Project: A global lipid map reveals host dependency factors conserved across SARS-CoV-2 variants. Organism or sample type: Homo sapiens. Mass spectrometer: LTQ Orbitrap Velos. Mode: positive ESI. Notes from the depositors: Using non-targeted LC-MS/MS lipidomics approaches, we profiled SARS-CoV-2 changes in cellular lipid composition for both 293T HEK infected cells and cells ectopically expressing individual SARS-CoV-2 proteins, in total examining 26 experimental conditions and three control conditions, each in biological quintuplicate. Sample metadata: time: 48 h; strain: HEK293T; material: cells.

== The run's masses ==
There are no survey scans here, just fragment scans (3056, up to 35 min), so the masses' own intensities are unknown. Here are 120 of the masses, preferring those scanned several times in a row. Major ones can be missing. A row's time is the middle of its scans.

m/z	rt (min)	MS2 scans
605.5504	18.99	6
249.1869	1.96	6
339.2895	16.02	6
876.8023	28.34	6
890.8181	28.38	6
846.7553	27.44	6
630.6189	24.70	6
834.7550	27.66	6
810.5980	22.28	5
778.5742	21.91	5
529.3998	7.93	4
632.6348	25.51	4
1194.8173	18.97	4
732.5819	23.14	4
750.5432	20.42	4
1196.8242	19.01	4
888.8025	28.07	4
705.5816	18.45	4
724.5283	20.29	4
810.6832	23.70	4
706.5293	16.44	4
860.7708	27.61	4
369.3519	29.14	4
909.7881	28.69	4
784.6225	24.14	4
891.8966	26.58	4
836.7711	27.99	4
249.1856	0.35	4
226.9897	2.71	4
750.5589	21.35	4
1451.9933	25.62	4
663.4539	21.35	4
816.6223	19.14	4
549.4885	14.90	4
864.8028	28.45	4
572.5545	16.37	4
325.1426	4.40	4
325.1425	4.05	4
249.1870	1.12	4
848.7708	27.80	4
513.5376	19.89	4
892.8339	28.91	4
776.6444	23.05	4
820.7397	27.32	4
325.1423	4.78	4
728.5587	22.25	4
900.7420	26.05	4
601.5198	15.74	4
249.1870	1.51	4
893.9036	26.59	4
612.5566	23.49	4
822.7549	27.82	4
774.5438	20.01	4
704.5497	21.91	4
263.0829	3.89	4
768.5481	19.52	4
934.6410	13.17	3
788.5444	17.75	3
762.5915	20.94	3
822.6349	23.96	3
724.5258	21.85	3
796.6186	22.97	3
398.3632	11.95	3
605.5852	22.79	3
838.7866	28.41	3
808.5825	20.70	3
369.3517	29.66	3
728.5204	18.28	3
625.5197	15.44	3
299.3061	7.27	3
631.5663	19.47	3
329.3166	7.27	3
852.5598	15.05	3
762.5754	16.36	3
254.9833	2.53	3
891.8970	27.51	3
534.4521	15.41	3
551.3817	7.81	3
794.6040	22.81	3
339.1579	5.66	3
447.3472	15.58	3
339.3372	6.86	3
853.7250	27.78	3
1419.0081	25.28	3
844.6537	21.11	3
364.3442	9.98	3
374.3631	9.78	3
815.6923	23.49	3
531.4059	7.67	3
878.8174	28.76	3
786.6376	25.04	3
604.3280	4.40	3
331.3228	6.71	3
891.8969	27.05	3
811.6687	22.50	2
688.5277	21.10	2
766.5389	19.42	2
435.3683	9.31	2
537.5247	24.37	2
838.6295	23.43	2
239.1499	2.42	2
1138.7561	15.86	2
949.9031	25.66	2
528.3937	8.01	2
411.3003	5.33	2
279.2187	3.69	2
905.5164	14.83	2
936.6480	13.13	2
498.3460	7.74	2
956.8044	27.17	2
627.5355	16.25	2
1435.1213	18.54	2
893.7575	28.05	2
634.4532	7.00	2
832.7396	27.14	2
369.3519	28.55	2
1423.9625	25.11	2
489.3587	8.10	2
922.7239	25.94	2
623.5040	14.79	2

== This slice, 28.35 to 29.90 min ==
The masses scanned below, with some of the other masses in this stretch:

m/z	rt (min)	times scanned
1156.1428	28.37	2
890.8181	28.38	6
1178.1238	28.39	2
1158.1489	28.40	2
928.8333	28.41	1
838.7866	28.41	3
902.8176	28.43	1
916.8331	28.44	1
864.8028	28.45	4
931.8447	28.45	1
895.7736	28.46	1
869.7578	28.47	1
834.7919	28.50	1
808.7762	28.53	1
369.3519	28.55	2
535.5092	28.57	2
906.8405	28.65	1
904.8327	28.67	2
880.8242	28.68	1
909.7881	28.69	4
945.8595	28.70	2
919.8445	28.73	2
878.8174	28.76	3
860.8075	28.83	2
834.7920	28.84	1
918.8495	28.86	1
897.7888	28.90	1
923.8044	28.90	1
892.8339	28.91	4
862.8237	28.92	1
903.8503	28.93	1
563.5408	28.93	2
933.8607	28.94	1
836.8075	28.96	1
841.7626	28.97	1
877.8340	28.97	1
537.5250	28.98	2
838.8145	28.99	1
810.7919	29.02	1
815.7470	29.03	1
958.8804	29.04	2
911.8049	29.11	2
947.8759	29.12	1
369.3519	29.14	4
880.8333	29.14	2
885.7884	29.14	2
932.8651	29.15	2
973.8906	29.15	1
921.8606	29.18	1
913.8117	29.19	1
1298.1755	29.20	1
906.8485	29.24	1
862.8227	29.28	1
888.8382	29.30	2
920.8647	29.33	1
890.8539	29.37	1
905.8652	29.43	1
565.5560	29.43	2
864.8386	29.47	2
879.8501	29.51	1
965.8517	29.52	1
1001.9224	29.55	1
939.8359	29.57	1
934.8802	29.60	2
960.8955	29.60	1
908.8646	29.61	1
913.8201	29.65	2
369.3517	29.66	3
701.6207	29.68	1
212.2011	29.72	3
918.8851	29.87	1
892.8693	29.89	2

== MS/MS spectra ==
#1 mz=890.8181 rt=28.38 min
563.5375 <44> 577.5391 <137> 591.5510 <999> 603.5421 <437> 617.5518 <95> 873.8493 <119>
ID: Ion formula probably C56H108NO6+.

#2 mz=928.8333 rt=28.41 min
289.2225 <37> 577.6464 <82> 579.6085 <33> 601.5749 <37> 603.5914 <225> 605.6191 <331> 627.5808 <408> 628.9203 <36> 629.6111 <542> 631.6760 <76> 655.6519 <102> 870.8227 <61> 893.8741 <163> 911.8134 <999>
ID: Ion formula probably C59H110NO6+.

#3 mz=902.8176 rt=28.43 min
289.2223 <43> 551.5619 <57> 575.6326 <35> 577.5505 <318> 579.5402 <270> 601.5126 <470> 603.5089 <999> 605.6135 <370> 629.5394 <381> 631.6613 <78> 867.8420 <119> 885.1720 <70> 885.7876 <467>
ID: Ion formula probably C57H108NO6+.

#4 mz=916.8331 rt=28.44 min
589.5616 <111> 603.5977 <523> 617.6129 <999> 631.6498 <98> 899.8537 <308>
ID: Ion formula probably C58H110NO6+. This scan alone may not settle the call.

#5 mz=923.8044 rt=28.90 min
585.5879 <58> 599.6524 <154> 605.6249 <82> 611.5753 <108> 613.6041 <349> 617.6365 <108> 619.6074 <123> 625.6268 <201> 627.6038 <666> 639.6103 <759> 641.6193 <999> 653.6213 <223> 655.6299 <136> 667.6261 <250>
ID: Ion formula probably C58H108NaO6+.
Peaks: 605.6249: C41H81O2+ | 627.6038: C41H80NaO2+ | 641.6193: C42H82NaO2+ | 653.6213: C43H82NaO2+ | 667.6261: C42H83O5+

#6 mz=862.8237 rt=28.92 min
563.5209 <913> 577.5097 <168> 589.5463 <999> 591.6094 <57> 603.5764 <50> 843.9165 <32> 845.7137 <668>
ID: Ion formula probably C55H108NO5+. Much of the strong signal is not assigned to this ion.

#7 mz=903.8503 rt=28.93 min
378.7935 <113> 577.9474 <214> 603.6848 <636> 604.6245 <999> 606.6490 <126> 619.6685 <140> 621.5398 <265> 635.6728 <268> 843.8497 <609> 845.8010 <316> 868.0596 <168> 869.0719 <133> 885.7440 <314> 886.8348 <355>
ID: Ion formula probably C57H111N2O5+. Another ion of the same compound would help confirm this.

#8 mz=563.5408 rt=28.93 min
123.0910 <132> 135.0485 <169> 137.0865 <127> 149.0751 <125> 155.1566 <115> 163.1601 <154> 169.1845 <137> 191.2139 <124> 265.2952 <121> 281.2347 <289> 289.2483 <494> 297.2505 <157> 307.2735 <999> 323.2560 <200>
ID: Ion formula probably C37H71O3+. This scan alone may not settle the call. Much of the strong signal is not assigned to this ion.

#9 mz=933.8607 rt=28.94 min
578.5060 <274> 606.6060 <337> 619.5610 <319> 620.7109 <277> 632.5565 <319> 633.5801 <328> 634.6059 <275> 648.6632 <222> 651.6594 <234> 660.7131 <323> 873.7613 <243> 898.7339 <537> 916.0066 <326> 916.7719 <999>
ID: Ion formula probably C58H113N2O6+. Another ion of the same compound would help confirm this.

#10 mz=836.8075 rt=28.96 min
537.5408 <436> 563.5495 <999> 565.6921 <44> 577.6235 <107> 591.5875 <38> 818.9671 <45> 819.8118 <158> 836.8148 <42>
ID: Ion formula probably C53H106NO5+.

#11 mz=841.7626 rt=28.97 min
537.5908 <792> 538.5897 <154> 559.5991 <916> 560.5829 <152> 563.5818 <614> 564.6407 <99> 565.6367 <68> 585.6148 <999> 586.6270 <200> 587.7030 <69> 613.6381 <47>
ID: Ion formula probably C53H102NaO5+. Another ion of the same compound would help confirm this.

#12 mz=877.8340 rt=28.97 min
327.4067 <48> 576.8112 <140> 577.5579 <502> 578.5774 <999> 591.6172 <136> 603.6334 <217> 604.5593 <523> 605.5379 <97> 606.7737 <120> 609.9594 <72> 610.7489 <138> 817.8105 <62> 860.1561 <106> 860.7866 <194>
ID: Ion formula probably C55H109N2O5+.

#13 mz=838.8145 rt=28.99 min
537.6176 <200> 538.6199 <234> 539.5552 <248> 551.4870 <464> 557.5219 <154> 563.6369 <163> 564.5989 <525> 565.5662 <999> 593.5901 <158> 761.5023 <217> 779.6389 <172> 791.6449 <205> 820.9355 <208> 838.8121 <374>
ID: Ion formula probably C53H106NO5+. The selected precursor is its M+2 isotope peak.

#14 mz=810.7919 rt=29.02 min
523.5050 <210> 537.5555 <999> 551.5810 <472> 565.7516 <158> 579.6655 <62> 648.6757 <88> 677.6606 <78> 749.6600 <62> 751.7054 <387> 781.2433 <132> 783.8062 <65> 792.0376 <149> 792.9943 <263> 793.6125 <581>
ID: Ion formula probably C51H104NO5+. This scan alone may not settle the call.

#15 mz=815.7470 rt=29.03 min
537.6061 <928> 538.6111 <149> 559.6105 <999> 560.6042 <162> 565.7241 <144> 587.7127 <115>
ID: Ion formula probably C51H100NaO5+. Another ion of the same compound would help confirm this.

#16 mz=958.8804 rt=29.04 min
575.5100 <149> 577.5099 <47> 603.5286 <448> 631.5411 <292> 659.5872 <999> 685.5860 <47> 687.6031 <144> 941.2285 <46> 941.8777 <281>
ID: Composition C61H116NO6+; not identified further. Class: Glycerolipids.
Peaks: 659.5872: C42H77NO4+• | 941.8777: C61H115NO5+•

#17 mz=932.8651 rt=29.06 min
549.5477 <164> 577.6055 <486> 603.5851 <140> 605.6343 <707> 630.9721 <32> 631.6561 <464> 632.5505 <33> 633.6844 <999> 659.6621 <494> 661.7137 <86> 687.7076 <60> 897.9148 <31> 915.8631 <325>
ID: Ion formula probably C59H114NO6+.

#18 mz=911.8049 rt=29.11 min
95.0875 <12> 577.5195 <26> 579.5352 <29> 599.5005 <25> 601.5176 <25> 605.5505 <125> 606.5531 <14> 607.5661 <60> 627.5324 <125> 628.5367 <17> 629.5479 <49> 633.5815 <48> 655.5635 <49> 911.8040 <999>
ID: Likely formula C57H108O6 ([M+Na]+, ion C57H108NaO6+).
Peaks: 577.5195: C37H69O4+ | 579.5352: C37H71O4+ | 599.5005: C37H68NaO4+ | 627.5324: C39H72NaO4+ | 629.5479: C39H74NaO4+ | 655.5635: C41H76NaO4+ | 911.8040: C57H108NaO6+ (precursor)

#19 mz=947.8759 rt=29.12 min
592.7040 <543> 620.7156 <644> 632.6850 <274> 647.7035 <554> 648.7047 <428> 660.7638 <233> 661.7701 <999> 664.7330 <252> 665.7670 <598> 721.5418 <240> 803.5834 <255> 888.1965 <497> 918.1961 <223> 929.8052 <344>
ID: Ion formula probably C59H115N2O6+. Another ion of the same compound would help confirm this.

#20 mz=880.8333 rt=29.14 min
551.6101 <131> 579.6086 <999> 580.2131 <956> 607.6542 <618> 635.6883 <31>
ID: Ion formula probably C55H110NO6+.

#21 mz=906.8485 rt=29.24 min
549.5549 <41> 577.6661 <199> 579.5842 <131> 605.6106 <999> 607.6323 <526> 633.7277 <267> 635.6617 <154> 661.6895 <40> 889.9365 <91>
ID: Composition C57H112NO6+; not identified further.
Peaks: 577.6661: C41H85+ | 633.7277: C45H93+

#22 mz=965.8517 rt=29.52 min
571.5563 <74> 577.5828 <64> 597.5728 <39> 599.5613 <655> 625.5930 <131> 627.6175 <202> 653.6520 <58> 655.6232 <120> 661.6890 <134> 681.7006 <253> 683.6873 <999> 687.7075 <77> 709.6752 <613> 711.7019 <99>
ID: Composition C61H114NaO6+; not identified further. Another ion of the same compound would help confirm this.

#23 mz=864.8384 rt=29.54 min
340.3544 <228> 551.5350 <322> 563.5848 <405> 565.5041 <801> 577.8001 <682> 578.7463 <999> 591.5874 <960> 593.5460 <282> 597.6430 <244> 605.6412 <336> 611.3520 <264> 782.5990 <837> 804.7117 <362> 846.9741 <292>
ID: Ion formula probably C55H110NO5+. This scan alone may not settle the call.

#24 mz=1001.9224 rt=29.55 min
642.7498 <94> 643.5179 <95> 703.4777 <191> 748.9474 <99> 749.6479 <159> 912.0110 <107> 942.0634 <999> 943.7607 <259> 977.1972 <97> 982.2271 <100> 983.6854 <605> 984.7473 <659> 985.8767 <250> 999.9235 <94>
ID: Ion formula probably C63H121N2O6+. Another ion of the same compound would help confirm this.

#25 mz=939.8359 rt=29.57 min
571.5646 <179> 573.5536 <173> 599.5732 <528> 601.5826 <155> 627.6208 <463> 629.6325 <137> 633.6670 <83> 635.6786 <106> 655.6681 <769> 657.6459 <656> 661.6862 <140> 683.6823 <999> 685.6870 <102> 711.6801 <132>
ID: Ion formula probably C59H112NaO6+. This scan alone may not settle the call.

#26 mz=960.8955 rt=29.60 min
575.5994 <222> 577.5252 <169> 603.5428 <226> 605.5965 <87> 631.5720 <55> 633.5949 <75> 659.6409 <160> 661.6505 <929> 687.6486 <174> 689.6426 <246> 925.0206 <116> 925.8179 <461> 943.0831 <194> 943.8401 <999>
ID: Composition C61H118NO6+; not identified further.

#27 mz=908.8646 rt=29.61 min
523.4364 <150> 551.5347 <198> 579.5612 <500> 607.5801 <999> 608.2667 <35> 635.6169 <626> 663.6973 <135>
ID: Composition C57H114NO6+; not identified further. This scan alone may not settle the call.

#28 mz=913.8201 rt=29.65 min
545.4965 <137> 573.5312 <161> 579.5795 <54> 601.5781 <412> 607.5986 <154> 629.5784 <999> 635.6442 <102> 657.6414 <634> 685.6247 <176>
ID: Composition C57H110NaO6+; not identified further. This scan alone may not settle the call.

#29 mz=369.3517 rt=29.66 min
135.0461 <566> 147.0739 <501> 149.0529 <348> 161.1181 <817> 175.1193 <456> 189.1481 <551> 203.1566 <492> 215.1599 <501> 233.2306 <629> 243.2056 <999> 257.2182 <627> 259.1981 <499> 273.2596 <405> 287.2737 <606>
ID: Composition C27H45+; not identified further. This scan alone may not settle the call. Much of the strong signal is not assigned to this ion.

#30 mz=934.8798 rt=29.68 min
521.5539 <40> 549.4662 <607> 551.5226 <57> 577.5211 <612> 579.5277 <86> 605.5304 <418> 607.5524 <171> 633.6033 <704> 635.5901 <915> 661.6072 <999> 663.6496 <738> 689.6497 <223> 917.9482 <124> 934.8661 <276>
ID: Composition C59H116NO6+; not identified further.

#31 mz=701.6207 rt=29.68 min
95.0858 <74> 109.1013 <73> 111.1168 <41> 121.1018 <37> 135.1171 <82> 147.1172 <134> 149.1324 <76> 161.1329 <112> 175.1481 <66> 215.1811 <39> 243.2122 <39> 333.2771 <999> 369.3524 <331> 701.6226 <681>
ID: A weak lead: CE 20:1, C47H82O2, [M+Na]+.
Peaks: 95.0858: C7H11+ | 109.1013: C8H13+ | 111.1168: C8H15+ | 135.1171: C10H15+ | 147.1172: C11H15+ | 149.1324: C11H17+ | 161.1329: C12H17+ | 175.1481: C13H19+ | 333.2771: C20H38NaO2+ | 369.3524: C27H45+ | 701.6226: C47H82NaO2+ (precursor)

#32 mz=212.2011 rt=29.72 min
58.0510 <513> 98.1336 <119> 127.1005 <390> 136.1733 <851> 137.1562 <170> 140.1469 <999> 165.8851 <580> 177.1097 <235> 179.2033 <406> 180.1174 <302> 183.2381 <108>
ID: Ion formula probably C13H26NO+. Much of the strong signal is not assigned to this ion.

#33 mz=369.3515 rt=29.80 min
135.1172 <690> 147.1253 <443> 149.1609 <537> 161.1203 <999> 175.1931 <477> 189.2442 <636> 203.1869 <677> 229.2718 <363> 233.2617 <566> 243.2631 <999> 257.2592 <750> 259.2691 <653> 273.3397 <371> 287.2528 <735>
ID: Composition C27H45+; not identified further. This scan alone may not settle the call. Much of the strong signal is not assigned to this ion.

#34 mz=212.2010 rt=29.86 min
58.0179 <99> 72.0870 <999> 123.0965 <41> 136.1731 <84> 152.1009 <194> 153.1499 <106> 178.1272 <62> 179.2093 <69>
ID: Ion formula probably C13H26NO+. Much of the strong signal is not assigned to this ion.

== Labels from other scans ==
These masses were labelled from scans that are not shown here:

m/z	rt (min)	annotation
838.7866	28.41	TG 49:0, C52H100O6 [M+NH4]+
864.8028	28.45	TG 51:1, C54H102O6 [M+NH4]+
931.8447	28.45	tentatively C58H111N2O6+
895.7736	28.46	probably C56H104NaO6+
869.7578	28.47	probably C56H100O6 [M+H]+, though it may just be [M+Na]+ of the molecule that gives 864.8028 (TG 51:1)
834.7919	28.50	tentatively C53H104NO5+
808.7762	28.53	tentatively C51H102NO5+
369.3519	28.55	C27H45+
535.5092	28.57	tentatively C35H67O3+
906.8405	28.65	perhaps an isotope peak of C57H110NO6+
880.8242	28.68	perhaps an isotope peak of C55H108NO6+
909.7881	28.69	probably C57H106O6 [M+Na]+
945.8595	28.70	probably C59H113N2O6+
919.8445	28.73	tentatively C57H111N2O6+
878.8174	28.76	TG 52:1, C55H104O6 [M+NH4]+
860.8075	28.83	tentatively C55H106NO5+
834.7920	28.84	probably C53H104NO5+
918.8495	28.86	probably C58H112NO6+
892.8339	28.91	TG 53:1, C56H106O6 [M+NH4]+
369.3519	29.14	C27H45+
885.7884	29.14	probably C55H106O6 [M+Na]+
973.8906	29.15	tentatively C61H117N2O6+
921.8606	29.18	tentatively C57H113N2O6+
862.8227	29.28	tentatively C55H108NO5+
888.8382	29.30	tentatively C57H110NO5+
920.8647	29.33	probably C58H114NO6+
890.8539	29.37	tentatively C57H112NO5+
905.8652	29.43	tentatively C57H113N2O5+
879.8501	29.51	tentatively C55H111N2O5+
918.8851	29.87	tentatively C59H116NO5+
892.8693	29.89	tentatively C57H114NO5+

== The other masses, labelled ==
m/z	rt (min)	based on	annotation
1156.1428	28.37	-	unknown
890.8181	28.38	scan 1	tentatively C56H108NO6+
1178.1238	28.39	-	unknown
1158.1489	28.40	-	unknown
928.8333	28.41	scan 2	tentatively C59H110NO6+
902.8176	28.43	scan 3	tentatively C57H108NO6+
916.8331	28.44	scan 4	tentatively C58H110NO6+
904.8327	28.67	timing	probably [M+NH4]+ of the molecule that gives 909.7881 (C57H106O6)
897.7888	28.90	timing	probably [M+Na]+ of the molecule that gives 892.8339 (TG 53:1)
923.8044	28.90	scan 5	tentatively C58H108NaO6+
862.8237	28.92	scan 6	tentatively C55H108NO5+ (the spectrum may be mixed)
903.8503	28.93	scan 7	tentatively C57H111N2O5+
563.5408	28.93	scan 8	tentatively C37H71O3+ (the spectrum may be mixed)
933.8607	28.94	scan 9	tentatively C58H113N2O6+
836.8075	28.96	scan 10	tentatively C53H106NO5+
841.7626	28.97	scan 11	tentatively C53H102NaO5+
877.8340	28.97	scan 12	tentatively C55H109N2O5+
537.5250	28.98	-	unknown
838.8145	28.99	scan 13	perhaps an isotope peak of C53H106NO5+
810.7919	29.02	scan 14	tentatively C51H104NO5+
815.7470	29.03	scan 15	tentatively C51H100NaO5+
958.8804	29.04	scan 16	C61H116NO6+
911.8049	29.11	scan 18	probably C57H108O6 [M+Na]+
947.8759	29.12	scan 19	tentatively C59H115N2O6+
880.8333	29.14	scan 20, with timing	probably [M+NH4]+ of the molecule that gives 885.7884 (C55H106O6)
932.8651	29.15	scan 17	tentatively C59H114NO6+
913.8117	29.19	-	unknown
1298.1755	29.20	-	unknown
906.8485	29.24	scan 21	C57H112NO6+
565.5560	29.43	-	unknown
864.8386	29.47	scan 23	tentatively C55H110NO5+
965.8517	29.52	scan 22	probably C61H114NaO6+
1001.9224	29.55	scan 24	tentatively C63H121N2O6+
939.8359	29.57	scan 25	tentatively C59H112NaO6+
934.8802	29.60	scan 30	probably C59H116NO6+
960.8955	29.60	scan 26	probably C61H118NO6+
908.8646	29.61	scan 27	probably C57H114NO6+
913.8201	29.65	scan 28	probably C57H110NaO6+
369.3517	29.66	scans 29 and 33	probably C27H45+ (the spectrum may be mixed)
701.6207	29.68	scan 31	tentatively CE 20:1, C47H82O2 [M+Na]+
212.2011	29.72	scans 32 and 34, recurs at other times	tentatively C13H26NO+ (the spectrum may be mixed) (perhaps background, or a peak's tail)

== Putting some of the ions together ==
- At 28.69 min, 2 masses probably come from one molecule, C57H106O6: 909.7881 [M+Na]+ and 904.8327 [M+NH4]+.
- At 28.91 min, 2 masses probably come from one molecule, TG 53:1 (C56H106O6): 892.8339 [M+NH4]+ and 897.7888 [M+Na]+.
- At 29.14 min, 2 masses probably come from one molecule, C55H106O6: 885.7884 [M+Na]+ and 880.8333 [M+NH4]+.